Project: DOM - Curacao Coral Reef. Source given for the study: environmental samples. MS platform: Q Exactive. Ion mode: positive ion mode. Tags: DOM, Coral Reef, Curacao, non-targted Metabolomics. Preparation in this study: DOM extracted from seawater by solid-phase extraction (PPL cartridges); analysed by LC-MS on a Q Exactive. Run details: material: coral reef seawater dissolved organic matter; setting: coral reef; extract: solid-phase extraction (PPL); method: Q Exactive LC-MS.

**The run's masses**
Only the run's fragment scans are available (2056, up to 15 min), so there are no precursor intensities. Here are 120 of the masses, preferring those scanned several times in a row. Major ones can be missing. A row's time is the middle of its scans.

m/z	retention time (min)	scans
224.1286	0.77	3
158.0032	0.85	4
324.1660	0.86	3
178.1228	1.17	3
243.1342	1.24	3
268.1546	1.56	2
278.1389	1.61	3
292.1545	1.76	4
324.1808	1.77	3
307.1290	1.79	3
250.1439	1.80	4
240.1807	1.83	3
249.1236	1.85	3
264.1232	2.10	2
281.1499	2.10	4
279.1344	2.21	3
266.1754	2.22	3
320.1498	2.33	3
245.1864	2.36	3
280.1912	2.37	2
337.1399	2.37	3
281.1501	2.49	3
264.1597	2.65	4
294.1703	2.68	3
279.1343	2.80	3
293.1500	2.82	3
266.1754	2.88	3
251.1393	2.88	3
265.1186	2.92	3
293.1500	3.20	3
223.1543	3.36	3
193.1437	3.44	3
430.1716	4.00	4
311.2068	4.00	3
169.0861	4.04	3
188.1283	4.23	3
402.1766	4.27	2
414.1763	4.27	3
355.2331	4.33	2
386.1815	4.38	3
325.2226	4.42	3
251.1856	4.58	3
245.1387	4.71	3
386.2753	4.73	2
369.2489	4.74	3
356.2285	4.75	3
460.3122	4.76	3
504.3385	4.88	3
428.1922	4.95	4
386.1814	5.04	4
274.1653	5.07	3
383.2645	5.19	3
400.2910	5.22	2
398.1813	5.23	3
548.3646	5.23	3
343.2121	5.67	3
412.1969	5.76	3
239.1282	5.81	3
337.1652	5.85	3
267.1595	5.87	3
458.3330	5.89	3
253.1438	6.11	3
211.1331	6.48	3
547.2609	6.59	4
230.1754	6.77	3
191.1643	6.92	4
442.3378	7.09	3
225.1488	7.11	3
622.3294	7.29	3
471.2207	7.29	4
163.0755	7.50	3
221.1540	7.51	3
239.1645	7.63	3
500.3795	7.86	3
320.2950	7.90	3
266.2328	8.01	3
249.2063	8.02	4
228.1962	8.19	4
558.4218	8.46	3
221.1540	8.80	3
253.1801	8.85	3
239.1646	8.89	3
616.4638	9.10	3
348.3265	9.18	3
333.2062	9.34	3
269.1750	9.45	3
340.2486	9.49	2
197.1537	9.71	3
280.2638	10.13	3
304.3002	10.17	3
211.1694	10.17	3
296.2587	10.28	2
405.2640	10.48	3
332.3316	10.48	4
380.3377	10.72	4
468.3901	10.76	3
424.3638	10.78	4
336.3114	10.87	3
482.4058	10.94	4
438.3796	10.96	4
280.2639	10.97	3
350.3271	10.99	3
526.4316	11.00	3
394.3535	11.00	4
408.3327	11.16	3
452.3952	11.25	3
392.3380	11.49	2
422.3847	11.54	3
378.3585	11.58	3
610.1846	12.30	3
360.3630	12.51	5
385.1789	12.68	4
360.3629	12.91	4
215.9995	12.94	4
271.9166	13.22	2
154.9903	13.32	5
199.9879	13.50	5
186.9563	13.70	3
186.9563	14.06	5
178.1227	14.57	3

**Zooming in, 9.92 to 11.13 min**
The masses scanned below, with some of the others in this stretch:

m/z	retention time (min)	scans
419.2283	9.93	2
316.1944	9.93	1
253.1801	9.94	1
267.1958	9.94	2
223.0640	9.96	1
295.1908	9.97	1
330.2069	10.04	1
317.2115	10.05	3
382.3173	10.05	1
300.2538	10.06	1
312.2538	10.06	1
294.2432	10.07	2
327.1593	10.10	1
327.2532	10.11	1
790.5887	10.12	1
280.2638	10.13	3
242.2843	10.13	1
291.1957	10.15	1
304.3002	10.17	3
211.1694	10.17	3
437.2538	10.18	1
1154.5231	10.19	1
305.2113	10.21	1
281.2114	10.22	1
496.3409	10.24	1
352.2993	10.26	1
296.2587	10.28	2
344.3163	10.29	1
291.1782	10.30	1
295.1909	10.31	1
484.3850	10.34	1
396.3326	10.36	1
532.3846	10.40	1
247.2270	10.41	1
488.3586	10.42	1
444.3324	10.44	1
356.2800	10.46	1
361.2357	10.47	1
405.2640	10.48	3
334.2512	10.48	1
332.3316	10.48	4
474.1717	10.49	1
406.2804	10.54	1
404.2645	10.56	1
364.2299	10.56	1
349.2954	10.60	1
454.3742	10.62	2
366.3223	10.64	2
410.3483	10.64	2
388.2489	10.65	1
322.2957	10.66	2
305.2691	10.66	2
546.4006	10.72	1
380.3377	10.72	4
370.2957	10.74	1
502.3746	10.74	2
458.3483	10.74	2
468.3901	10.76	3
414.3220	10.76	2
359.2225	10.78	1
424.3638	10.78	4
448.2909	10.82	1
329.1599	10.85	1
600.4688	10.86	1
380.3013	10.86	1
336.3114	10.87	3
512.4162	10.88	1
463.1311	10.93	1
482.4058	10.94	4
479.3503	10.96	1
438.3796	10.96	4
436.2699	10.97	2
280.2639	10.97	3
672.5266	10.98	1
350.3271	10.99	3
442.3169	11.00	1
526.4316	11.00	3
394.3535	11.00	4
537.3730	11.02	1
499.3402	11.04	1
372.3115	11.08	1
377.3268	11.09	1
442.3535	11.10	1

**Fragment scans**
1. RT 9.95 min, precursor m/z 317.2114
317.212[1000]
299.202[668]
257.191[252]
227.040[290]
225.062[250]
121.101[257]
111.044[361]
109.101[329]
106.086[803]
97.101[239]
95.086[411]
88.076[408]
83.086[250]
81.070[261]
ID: Composition C20H29O3+; not identified further.
Peak assignments:
81.070 C6H9+
83.086 C6H11+
95.086 C7H11+
97.101 C7H13+
109.101 C8H13+
111.044 C6H7O2+
121.101 C9H13+ loss of C11H16O3
257.191 C18H25O+ loss of C2H4O2
299.202 C20H27O2+ loss of H2O
317.212 precursor
Candidates for C20H28O3 [M+H]+, with the chance of each:
CC(C)(O)c1ccc2c(c1)CCC1C(C)(C(=O)O)CCCC21C: 45%
other: 55%

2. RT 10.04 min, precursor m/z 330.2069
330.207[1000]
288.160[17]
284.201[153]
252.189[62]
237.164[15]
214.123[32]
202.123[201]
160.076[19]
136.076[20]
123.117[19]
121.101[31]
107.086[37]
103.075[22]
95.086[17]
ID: [M+H]+ of C20H27NO3; a weak lead is CC(C)c1ccc2c(c1)C(=NO)CC1C(C)(C(=O)O)CCCC21C or something close to it. Likely class: Prenol lipids.
Peak assignments:
95.086 C7H11+
103.075 C5H11O2+
107.086 C8H11+
121.101 C9H13+
123.117 C9H15+
136.076 C8H10NO+ loss of C12H18O2
160.076 C10H10NO+ loss of C10H18O2
202.123 C13H16NO+ loss of C7H12O2
214.123 C14H16NO+ loss of C6H12O2
237.164 C18H21+ loss of C2H7NO3
284.201 C19H26NO+ loss of CH2O2
288.160 C17H22NO3+ loss of C3H6
330.207 precursor
Candidates for C20H27NO3 [M+H]+, with the chance of each:
CC(C)c1ccc2c(c1)C(=NO)CC1C(C)(C(=O)O)CCCC21C: 23%
CC(C)c1ccc2c(c1)NC(=O)CC1C(C)(C(=O)O)CCCC21C: 10%
other: 67%

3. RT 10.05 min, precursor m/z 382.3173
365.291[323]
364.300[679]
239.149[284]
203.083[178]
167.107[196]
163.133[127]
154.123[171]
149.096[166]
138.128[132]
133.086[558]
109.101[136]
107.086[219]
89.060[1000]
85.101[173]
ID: Losses from the precursor: NH3 to 365.291. Low-mass fragments fit 167.107 C10H15O2+, 163.133 C8H19O3+, 154.123 C9H16NO+, 149.096 C10H13O+, 138.128 C9H16N+, 133.086 C6H13O3+, 109.101 C8H13+, 107.086 C8H11+, 89.060 C4H9O2+, 85.101 C6H13+. Commonly read as 133.086 (polyethylene glycol unit), 89.060 (polyethylene glycol unit), though other structures fit. No confident formula. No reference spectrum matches.

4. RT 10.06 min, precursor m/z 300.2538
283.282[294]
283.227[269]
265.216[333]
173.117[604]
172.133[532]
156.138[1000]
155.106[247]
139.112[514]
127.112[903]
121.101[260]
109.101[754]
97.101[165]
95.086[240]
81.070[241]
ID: Composition C17H34NO3+; not identified further.
Peak assignments:
81.070 C6H9+
95.086 C7H11+
97.101 C7H13+
109.101 C8H13+ loss of C9H21NO3
121.101 C9H13+
127.112 C8H15O+ loss of C9H19NO2
139.112 C9H15O+ loss of C8H19NO2
155.106 C9H15O2+ loss of C8H19NO
156.138 C9H18NO+ loss of C8H16O2
172.133 C9H18NO2+ loss of C8H16O
173.117 C9H17O3+ loss of C8H17N
265.216 C17H29O2+ loss of H2O + NH3
283.227 C17H31O3+ loss of NH3

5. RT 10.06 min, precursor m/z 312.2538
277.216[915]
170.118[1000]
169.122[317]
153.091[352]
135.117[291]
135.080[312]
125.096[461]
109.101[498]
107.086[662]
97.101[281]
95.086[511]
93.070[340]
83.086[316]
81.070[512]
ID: Composition C18H34NO3+; not identified further.
Peak assignments:
81.070 C6H9+
83.086 C6H11+
93.070 C7H9+
95.086 C7H11+
97.101 C7H13+
107.086 C8H11+
109.101 C8H13+
125.096 C8H13O+ loss of C10H21NO2
135.080 C9H11O+
135.117 C10H15+ loss of C8H19NO3
153.091 C9H13O2+ loss of C9H21NO
169.122 C10H17O2+ loss of C8H17NO
170.118 C9H16NO2+ loss of C9H18O
277.216 C18H29O2+ loss of H2O + NH3

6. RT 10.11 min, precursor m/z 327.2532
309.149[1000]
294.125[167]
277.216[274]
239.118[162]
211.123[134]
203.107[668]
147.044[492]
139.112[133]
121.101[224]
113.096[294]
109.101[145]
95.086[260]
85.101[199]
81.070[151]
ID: Ion C19H35O4+, likely [M+H]+ of C19H34O4; structure open.

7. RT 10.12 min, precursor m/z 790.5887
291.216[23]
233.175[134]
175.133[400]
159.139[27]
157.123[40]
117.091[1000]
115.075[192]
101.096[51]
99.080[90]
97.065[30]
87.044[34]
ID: [M+NH4]+ of C39H80O14, probably CC(O)COC(C)COC(C)COC(C)COC(C)COC(C)COC(C)COC(C)COC(C)COC(C)COC(C)COC(C)COC(C)CO. Likely class: Organooxygen compounds.
Peak assignments:
99.080 C6H11O+
101.096 C6H13O+
115.075 C6H11O2+
117.091 C6H13O2+
157.123 C9H17O2+
175.133 C9H19O3+
233.175 C12H25O4+
Candidates for C39H80O14 [M+NH4]+, with the chance of each:
CC(O)COC(C)COC(C)COC(C)COC(C)COC(C)COC(C)COC(C)COC(C)COC(C)COC(C)COC(C)COC(C)CO: 76%
other: 24%

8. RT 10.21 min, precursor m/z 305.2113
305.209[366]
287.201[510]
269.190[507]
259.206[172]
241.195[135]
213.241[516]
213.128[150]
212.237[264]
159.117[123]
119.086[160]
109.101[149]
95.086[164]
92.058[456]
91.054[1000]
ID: Ion C19H29O3+, likely [M+H]+ of C19H28O3; structure open. This scan alone may not settle the call.
Peak assignments:
91.054 C7H7+
95.086 C7H11+
109.101 C8H13+ loss of C11H16O3
119.086 C9H11+ loss of C10H18O3
159.117 C12H15+ loss of C7H14O3
241.195 C18H25+ loss of CH2O2 + H2O
259.206 C18H27O+ loss of CH2O2
269.190 C19H25O+ loss of 2 H2O
287.201 C19H27O2+ loss of H2O
305.209 precursor

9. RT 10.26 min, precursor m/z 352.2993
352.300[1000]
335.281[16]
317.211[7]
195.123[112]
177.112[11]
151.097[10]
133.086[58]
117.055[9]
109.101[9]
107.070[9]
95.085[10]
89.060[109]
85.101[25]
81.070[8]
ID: Low-mass fragments fit 151.097 C6H15O4+, 133.086 C6H13O3+, 117.055 C5H9O3+, 109.101 C8H13+, 107.070 C4H11O3+, 95.085 C7H11+, 89.060 C4H9O2+, 85.101 C6H13+, 81.070 C6H9+. Commonly read as 133.086 (polyethylene glycol unit), 89.060 (polyethylene glycol unit), though other structures fit. No confident formula. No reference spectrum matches.

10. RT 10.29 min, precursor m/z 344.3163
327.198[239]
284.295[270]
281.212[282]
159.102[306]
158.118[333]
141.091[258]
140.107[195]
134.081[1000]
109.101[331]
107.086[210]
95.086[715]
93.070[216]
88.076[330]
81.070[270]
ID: Losses from the precursor: C2H4O2 to 284.295. Candidate ion formulas, none certain: C20H42NO3+ 0.81. If C20H42NO3+: fragment formulas: 284.295 C18H38NO+, 159.102 C8H15O3+, 158.118 C8H16NO2+, 141.091 C8H13O2+, 140.107 C8H14NO+, 134.081 C5H12NO3+, 109.101 C8H13+, 107.086 C8H11+, 95.086 C7H11+, 93.070 C7H9+, 88.076 C4H10NO+, 81.070 C6H9+. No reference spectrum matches.

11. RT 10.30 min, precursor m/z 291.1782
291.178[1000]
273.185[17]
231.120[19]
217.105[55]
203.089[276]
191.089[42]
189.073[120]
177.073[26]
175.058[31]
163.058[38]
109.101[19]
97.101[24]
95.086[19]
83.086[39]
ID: Ion formula probably C18H27OS+.
Peak assignments:
83.086 C6H11+
95.086 C7H11+ loss of C11H16OS
97.101 C7H13+ loss of C11H14OS
109.101 C8H13+ loss of C10H14OS
163.058 C10H11S+ loss of C8H16O
175.058 C11H11S+ loss of C7H16O
177.073 C11H13S+ loss of C7H14O
189.073 C12H13S+ loss of C6H14O
191.089 C12H15S+ loss of C6H12O
203.089 C13H15S+ loss of C5H12O
217.105 C14H17S+ loss of C4H10O
231.120 C15H19S+ loss of C3H8O
291.178 precursor

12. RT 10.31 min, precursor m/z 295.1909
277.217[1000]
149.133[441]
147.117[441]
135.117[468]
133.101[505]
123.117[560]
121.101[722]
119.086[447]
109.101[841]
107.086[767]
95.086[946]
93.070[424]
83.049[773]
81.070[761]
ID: Composition C17H27O4+; not identified further.
Peak assignments:
81.070 C6H9+
83.049 C5H7O+
93.070 C7H9+
95.086 C7H11+
107.086 C8H11+ loss of C9H16O4
109.101 C8H13+ loss of C9H14O4
119.086 C9H11+ loss of C8H16O4
121.101 C9H13+ loss of C8H14O4
123.117 C9H15+ loss of C8H12O4
133.101 C10H13+ loss of C7H14O4
135.117 C10H15+ loss of C7H12O4
147.117 C11H15+ loss of C6H12O4
149.133 C11H17+ loss of C6H10O4

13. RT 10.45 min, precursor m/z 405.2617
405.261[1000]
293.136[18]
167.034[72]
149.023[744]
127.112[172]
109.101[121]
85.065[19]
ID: [M+Na]+ of C22H38O5, probably Triton X-45(n=4), CC(C)(C)CC(C)(C)c1ccc(OCCOCCOCCOCCO)cc1. Likely class: Benzene and substituted derivatives. Another ion of the same compound would help confirm this.
Peak assignments:
109.101 C8H13+
127.112 C8H15O+
149.023 C8H5O3+
167.034 C8H7O4+
405.261 precursor

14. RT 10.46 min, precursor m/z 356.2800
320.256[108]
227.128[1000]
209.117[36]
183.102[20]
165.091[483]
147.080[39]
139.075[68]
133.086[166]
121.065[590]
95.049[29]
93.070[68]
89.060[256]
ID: [M+NH4]+ of C20H34O4; best candidate, uncertain: CC(C)(C)CC(C)(C)c1ccc(OCCOCCOCCO)cc1. Likely class: Benzene and substituted derivatives.
Peak assignments:
93.070 C7H9+
121.065 C8H9O+
139.075 C8H11O2+
165.091 C10H13O2+
227.128 C12H19O4+ loss of C8H19N
Candidates for C20H34O4 [M+NH4]+, with the chance of each:
CC(C)(C)CC(C)(C)c1ccc(OCCOCCOCCO)cc1: 63%
CCCCCC(C)(C)c1ccc(OCCOCCOCCO)cc1: 6%
other: 31%

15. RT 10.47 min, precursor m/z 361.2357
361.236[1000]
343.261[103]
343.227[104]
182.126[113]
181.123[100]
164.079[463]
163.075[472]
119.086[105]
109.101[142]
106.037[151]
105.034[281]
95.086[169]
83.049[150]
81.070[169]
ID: Appears at about the same time as scan 14, and the two masses fit one molecule, C20H34O4, as [M+NH4]+ there and [M+Na]+ here. [M+Na]+ of C20H34O4; best candidate, uncertain: CC(C)(C)CC(C)(C)c1ccc(OCCOCCOCCO)cc1. Another ion of the same compound would help confirm this.
Peak assignments:
81.070 C6H9+
83.049 C5H7O+
95.086 C7H11+
105.034 C7H5O+
109.101 C8H13+
119.086 C9H11+
163.075 C10H11O2+
181.123 C11H17O2+ loss of C9H17NaO2
361.236 precursor

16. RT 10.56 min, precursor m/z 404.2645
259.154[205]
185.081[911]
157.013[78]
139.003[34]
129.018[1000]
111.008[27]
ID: Ion C20H38NO7+, likely [M+NH4]+ of C20H34O7; structure open. Likely class: Carboxylic acids and derivatives.
Peak assignments:
129.018 C5H5O4+
157.013 C6H5O5+
185.081 C9H13O4+
259.154 C13H23O5+ loss of C7H15NO2

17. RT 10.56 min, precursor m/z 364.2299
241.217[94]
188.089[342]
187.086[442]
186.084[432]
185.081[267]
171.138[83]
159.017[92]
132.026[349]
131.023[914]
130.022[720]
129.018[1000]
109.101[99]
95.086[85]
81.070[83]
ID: Low-mass fragments fit 171.138 C10H19O2+, 129.018 C5H5O4+, 109.101 C8H13+, 95.086 C7H11+, 81.070 C6H9+. No confident formula. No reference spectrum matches.

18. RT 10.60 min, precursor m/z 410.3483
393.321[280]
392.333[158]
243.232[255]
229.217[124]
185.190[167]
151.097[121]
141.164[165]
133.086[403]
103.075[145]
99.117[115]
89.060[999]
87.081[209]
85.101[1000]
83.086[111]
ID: [M+NH4]+ of C21H44O6; a weak lead is 2-[2-[2-[2-(2-undecoxyethoxy)ethoxy]ethoxy]ethoxy]ethanol, CCCCCCCCCCCOCCOCCOCCOCCOCCO or something close to it. Likely class: Organooxygen compounds.
Peak assignments:
83.086 C6H11+
85.101 C6H13+
87.081 C5H11O+
99.117 C7H15+
103.075 C5H11O2+
141.164 C10H21+
151.097 C6H15O4+
185.190 C12H25O+
393.321 C21H45O6+ loss of NH3

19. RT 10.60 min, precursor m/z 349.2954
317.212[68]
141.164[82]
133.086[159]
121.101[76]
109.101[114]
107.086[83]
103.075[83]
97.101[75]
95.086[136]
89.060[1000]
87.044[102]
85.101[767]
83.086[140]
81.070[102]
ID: Ion C19H41O5+, likely [M+H]+ of C19H40O5; structure open.
Peak assignments:
81.070 C6H9+
83.086 C6H11+
85.101 C6H13+
87.044 C4H7O2+
95.086 C7H11+
97.101 C7H13+
103.075 C5H11O2+
107.086 C8H11+
109.101 C8H13+
121.101 C9H13+
141.164 C10H21+
Candidates for C19H40O5 [M+H]+, with the chance of each:
CCCCCCCCCCOCCOCCOCCOCC(C)O (in silico): 8%
CCCCCCCCCCOCC(C)OCCOCCOCCO (in silico): 3%
CCCCCCCCCCOCCOCCOCCOCCCO (in silico): 3%
other: 86%

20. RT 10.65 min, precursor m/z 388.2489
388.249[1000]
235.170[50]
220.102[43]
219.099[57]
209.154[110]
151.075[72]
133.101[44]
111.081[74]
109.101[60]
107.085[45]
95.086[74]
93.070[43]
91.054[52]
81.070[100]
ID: Ion formula probably C23H34NO4+.
Peak assignments:
81.070 C6H9+
91.054 C7H7+
93.070 C7H9+
95.086 C7H11+
107.085 C8H11+
109.101 C8H13+
111.081 C7H11O+
133.101 C10H13+
151.075 C9H11O2+
209.154 C13H21O2+ loss of C10H13NO2
235.170 C15H23O2+ loss of C8H11NO2
388.249 precursor

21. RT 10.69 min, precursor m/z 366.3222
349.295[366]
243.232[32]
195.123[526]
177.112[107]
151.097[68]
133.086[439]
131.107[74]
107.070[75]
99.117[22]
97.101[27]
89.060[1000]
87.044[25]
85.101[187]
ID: Appears at about the same time as scan 19, and together they fit one molecule, C19H40O5, as [M+H]+ there and [M+NH4]+ here. Going by this scan only: Losses from the precursor: NH3 to 349.295. Low-mass fragments fit 151.097 C6H15O4+, 133.086 C6H13O3+, 131.107 C7H15O2+, 107.070 C4H11O3+, 89.060 C4H9O2+, 85.101 C6H13+. Commonly read as 133.086 (polyethylene glycol unit), 89.060 (polyethylene glycol unit), though other structures fit. No confident formula. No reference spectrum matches.

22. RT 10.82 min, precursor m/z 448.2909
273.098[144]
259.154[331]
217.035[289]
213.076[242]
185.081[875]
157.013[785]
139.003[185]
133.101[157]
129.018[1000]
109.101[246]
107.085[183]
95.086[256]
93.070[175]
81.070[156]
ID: Ion formula probably C22H42NO8+. This scan alone may not settle the call.
Peak assignments:
81.070 C6H9+
93.070 C7H9+
95.086 C7H11+
107.085 C8H11+
109.101 C8H13+
129.018 C5H5O4+
133.101 C10H13+
157.013 C6H5O5+
185.081 C9H13O4+
213.076 C10H13O5+
217.035 C8H9O7+
259.154 C13H23O5+ loss of C9H19NO3

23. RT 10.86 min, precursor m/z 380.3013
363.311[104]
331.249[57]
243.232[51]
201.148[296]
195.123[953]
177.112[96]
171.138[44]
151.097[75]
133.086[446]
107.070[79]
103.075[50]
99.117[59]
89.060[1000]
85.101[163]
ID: Ion C19H42NO6+, likely [M+NH4]+ of C19H38O6; structure open.
Peak assignments:
85.101 C6H13+
89.060 C4H9O2+
99.117 C7H15+
103.075 C5H11O2+
107.070 C4H11O3+
133.086 C6H13O3+
151.097 C6H15O4+
171.138 C10H19O2+
177.112 C8H17O4+
195.123 C8H19O5+ loss of C11H23NO
201.148 C11H21O3+
243.232 C15H31O2+ loss of C4H11NO4
331.249 C18H35O5+

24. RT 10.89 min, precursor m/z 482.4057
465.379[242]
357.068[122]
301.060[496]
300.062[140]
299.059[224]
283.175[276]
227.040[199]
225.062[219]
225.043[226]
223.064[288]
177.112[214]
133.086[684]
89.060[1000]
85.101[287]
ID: Ion C25H56NO7+, likely [M+NH4]+ of C25H52O7; structure open. Likely class: Organooxygen compounds. This scan alone may not settle the call.
Peak assignments:
85.101 C6H13+
283.175 C12H27O7+ loss of C13H29N
465.379 C25H53O7+ loss of NH3
Candidates for C25H52O7 [M+NH4]+, with the chance of each:
CCCCCCCCCCCCCOCCOCCOCCOCCOCCOCCO: 22%
CCCCCCCCCCCC(C)OCCOCCOCCOCCOCCOCCO (in silico): 6%
other: 72%

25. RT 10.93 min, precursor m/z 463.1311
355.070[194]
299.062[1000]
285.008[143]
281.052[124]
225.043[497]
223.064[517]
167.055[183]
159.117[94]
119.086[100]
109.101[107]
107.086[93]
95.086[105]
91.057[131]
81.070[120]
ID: Low-mass fragments fit 159.117 C12H15+, 119.086 C9H11+, 109.101 C8H13+, 107.086 C8H11+, 95.086 C7H11+, 81.070 C6H9+. No confident formula. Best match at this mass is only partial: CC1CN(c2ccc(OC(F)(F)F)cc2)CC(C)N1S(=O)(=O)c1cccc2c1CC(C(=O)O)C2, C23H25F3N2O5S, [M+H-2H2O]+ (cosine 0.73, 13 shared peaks).

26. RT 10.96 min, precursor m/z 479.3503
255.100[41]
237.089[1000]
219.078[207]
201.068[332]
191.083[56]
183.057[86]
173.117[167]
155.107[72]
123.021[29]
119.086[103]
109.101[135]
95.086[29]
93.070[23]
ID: Low-mass fragments fit 173.117 C9H17O3+, 155.107 C9H15O2+, 119.086 C9H11+, 109.101 C8H13+. Candidate ion formulas, none certain: C25H52O6P+ 0.43. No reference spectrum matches.

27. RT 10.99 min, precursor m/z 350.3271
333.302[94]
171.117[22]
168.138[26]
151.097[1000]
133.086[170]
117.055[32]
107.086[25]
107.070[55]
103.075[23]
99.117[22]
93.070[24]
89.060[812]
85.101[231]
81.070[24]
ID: [M+NH4]+ of C19H40O4; a weak lead is 2-[2-(2-tridecoxyethoxy)ethoxy]ethanol, CCCCCCCCCCCCCOCCOCCOCCO or something close to it. Likely class: Organooxygen compounds.
Peak assignments:
85.101 C6H13+
107.070 C4H11O3+
151.097 C6H15O4+ loss of C13H29N

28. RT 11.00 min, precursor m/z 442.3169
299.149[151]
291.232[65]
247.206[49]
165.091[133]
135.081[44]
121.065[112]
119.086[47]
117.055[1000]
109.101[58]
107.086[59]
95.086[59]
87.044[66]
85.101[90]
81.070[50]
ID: [M+NH4]+ of C24H40O6; a weak lead is CCCCCCCCCc1ccc(OCCOCCOCCOCC(=O)OC)cc1 or something close to it.
Peak assignments:
81.070 C6H9+
85.101 C6H13+
87.044 C4H7O2+
95.086 C7H11+
107.086 C8H11+
109.101 C8H13+
117.055 C5H9O3+
119.086 C9H11+
121.065 C8H9O+
135.081 C9H11O+
165.091 C10H13O2+
247.206 C17H27O+ loss of C7H17NO5
291.232 C19H31O2+ loss of C5H13NO4
299.149 C15H23O6+ loss of C9H21N
Candidates for C24H40O6 [M+NH4]+, with the chance of each:
CCCCCCCCCc1ccc(OCCOCCOCCOCC(=O)OC)cc1: 17%
other: 83%

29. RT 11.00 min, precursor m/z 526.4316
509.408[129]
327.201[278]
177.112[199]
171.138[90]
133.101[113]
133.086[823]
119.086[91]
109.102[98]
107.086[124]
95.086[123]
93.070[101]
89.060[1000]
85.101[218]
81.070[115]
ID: Ion C27H60NO8+, likely [M+NH4]+ of C27H56O8; structure open. Likely class: Organooxygen compounds. This scan alone may not settle the call.
Peak assignments:
81.070 C6H9+
85.101 C6H13+
93.070 C7H9+
95.086 C7H11+
107.086 C8H11+
109.102 C8H13+
119.086 C9H11+
133.101 C10H13+
171.138 C10H19O2+
327.201 C14H31O8+ loss of C13H29N
Candidates for C27H56O8 [M+NH4]+, with the chance of each:
CCCCCCCCCCOCCOCCOCCOCCOCCOCCOCCOC(C)C: 10%
other: 90%

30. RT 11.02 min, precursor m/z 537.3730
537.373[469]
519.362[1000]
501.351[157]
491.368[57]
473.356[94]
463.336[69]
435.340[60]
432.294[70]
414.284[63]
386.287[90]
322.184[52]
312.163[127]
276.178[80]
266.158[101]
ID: Losses from the precursor: H2O to 519.362, 2 H2O to 501.351. Candidate ion formulas, none certain: C30H53N2O4S+ 0.87. Top candidate: [M+H]+ of C30H52N2O4S. If C30H53N2O4S+: fragment formulas: 519.362 C30H51N2O3S+, 501.351 C30H49N2O2S+, 491.368 C29H51N2O2S+, 473.356 C29H49N2OS+, 463.336 C27H47N2O2S+, 435.340 C26H47N2OS+, 432.294 C26H42NO2S+, 386.287 C25H40NS+, 322.184 C18H28NO2S+, 312.163 C16H26NO3S+, 276.178 C17H26NS+, 266.158 C15H24NOS+. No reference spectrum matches.

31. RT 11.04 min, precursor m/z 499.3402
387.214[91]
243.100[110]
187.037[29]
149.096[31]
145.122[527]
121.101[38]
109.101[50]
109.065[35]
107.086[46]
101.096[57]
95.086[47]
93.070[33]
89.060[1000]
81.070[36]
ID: Ion C24H52O8P+, likely [M+H]+ of C24H51O8P; structure open. Likely class: Organic phosphoric acids and derivatives.
Peak assignments:
89.060 C4H9O2+
95.086 C7H11+
101.096 C6H13O+
107.086 C8H11+
109.101 C8H13+
145.122 C8H17O2+
243.100 C8H20O6P+
387.214 C16H36O8P+ loss of C8H16

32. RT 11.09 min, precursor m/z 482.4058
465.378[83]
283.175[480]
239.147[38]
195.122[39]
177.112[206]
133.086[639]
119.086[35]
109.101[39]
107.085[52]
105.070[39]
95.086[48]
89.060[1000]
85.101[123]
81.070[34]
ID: Ion C25H56NO7+, likely [M+NH4]+ of C25H52O7; structure open.
Peak assignments:
85.101 C6H13+
95.086 C7H11+
107.085 C8H11+
283.175 C12H27O7+ loss of C13H29N
465.378 C25H53O7+ loss of NH3
Candidates for C25H52O7 [M+NH4]+, with the chance of each:
CCCCCCCCCCCCCOCCOCCOCCOCCOCCOCCO: 13%
CCCCCCCCCCCC(C)OCCOCCOCCOCCOCCOCCO (in silico): 7%
other: 80%

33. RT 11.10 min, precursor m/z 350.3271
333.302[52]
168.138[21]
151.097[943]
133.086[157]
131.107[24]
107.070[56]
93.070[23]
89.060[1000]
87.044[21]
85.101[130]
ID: [M+NH4]+ of C19H40O4; a weak lead is 2-[2-(2-tridecoxyethoxy)ethoxy]ethanol, CCCCCCCCCCCCCOCCOCCOCCO or something close to it. Likely class: Organooxygen compounds.
Peak assignments:
85.101 C6H13+
107.070 C4H11O3+
151.097 C6H15O4+ loss of C13H29N

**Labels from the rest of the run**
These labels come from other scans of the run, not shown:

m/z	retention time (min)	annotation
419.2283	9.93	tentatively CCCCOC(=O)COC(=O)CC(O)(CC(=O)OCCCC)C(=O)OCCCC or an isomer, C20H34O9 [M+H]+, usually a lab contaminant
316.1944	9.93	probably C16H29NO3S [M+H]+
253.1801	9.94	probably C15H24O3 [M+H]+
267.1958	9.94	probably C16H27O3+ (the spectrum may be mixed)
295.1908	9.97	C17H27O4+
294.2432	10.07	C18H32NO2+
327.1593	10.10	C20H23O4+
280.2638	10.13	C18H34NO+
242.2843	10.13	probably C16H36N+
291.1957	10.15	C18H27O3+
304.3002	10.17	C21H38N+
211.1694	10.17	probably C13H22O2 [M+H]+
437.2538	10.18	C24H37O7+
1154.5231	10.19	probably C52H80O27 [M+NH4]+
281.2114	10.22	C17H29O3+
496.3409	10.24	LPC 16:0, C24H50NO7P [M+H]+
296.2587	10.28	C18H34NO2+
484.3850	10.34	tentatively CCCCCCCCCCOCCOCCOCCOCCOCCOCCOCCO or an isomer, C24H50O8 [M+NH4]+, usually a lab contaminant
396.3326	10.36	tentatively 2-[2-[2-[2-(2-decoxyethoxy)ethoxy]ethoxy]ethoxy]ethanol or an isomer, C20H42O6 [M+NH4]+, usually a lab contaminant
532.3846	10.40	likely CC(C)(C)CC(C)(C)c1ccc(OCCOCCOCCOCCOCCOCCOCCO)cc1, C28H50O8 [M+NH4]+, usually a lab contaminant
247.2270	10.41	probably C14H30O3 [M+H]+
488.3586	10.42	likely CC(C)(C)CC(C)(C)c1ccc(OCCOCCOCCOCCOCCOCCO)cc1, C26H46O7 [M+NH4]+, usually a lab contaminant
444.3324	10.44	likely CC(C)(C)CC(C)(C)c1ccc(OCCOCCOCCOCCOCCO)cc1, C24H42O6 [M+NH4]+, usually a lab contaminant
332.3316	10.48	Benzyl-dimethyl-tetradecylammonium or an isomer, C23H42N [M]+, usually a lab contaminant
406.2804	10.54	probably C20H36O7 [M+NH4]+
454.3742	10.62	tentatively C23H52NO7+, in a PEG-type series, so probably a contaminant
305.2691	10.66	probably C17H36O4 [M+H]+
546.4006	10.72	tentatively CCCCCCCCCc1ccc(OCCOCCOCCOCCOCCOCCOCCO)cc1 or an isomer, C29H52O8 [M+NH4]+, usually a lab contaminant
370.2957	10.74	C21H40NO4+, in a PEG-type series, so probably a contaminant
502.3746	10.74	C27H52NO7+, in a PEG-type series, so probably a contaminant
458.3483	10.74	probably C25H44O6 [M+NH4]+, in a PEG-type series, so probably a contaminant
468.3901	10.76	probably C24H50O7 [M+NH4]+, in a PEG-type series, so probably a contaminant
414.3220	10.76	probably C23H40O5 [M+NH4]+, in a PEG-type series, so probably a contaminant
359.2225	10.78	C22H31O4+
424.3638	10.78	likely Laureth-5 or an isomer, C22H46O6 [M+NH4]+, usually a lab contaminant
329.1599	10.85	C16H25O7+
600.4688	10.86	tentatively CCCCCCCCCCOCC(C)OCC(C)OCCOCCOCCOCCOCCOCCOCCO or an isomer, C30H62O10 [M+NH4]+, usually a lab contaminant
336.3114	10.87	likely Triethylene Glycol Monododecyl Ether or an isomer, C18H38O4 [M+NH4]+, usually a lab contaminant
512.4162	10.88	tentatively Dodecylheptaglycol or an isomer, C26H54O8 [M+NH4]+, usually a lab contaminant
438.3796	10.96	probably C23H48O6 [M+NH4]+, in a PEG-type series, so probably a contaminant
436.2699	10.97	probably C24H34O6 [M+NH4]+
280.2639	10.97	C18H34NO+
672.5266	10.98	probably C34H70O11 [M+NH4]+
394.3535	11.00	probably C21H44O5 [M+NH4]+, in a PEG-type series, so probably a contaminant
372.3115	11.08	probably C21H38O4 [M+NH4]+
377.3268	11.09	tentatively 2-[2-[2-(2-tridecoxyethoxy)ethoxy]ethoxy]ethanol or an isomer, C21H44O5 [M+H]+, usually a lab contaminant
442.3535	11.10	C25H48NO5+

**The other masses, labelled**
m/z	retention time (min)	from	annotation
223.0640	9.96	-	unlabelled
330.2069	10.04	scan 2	tentatively CC(C)c1ccc2c(c1)C(=NO)CC1C(C)(C(=O)O)CCCC21C or an isomer, C20H27NO3 [M+H]+
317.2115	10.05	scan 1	C20H29O3+
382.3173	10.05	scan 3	unlabelled
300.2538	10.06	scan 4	C17H34NO3+
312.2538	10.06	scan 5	C18H34NO3+, in a PEG-type series, so probably a contaminant
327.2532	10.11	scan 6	probably C19H34O4 [M+H]+
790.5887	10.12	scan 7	likely CC(O)COC(C)COC(C)COC(C)COC(C)COC(C)COC(C)COC(C)COC(C)COC(C)COC(C)COC(C)COC(C)CO, C39H80O14 [M+NH4]+, usually a lab contaminant
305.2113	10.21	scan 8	probably C19H28O3 [M+H]+
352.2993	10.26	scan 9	unlabelled
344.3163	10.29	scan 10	unlabelled
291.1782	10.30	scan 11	tentatively C18H27OS+
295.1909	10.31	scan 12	C17H27O4+
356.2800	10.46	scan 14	tentatively CC(C)(C)CC(C)(C)c1ccc(OCCOCCOCCO)cc1, C20H34O4 [M+NH4]+, usually a lab contaminant
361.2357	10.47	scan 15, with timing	probably [M+Na]+ of the molecule that gives 356.2800 (tentatively CC(C)(C)CC(C)(C)c1ccc(OCCOCCOCCO)cc1), usually a lab contaminant
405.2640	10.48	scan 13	likely Triton X-45(n=4), C22H38O5 [M+Na]+, usually a lab contaminant
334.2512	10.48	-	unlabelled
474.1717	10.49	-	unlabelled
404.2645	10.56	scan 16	probably C20H34O7 [M+NH4]+
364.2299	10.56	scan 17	unlabelled
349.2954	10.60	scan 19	probably C19H40O5 [M+H]+
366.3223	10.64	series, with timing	probably [M+NH4]+ of the molecule that gives 349.2954 (C19H40O5)
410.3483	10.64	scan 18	tentatively 2-[2-[2-[2-(2-undecoxyethoxy)ethoxy]ethoxy]ethoxy]ethanol or an isomer, C21H44O6 [M+NH4]+, usually a lab contaminant
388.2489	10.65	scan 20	tentatively C23H34NO4+
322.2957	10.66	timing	probably [M+NH4]+ of the molecule that gives 305.2691 (C17H36O4)
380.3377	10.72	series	likely a PEG-type polymer or detergent, one of a series with steps of C2H4O
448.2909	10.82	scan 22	tentatively C22H42NO8+
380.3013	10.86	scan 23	probably C19H38O6 [M+NH4]+
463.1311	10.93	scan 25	unlabelled
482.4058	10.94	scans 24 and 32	probably C25H52O7 [M+NH4]+, in a PEG-type series, so probably a contaminant
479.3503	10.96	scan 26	unlabelled
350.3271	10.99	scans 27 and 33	tentatively 2-[2-(2-tridecoxyethoxy)ethoxy]ethanol or an isomer, C19H40O4 [M+NH4]+, usually a lab contaminant
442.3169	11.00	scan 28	tentatively CCCCCCCCCc1ccc(OCCOCCOCCOCC(=O)OC)cc1 or an isomer, C24H40O6 [M+NH4]+, usually a lab contaminant
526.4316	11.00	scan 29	probably C27H56O8 [M+NH4]+, in a PEG-type series, so probably a contaminant
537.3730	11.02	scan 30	unlabelled
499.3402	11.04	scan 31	probably C24H51O8P [M+H]+

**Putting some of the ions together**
- At 10.46 min, 2 masses probably come from one molecule, tentatively CC(C)(C)CC(C)(C)c1ccc(OCCOCCOCCO)cc1 (C20H34O4), usually a lab contaminant: 356.2800 [M+NH4]+ and 361.2357 [M+Na]+.
- At 10.60 min, 2 masses probably come from one molecule, C19H40O5: 349.2954 [M+H]+ and 366.3223 [M+NH4]+.
- At 10.66 min, 2 masses probably come from one molecule, C17H36O4: 305.2691 [M+H]+ and 322.2957 [M+NH4]+.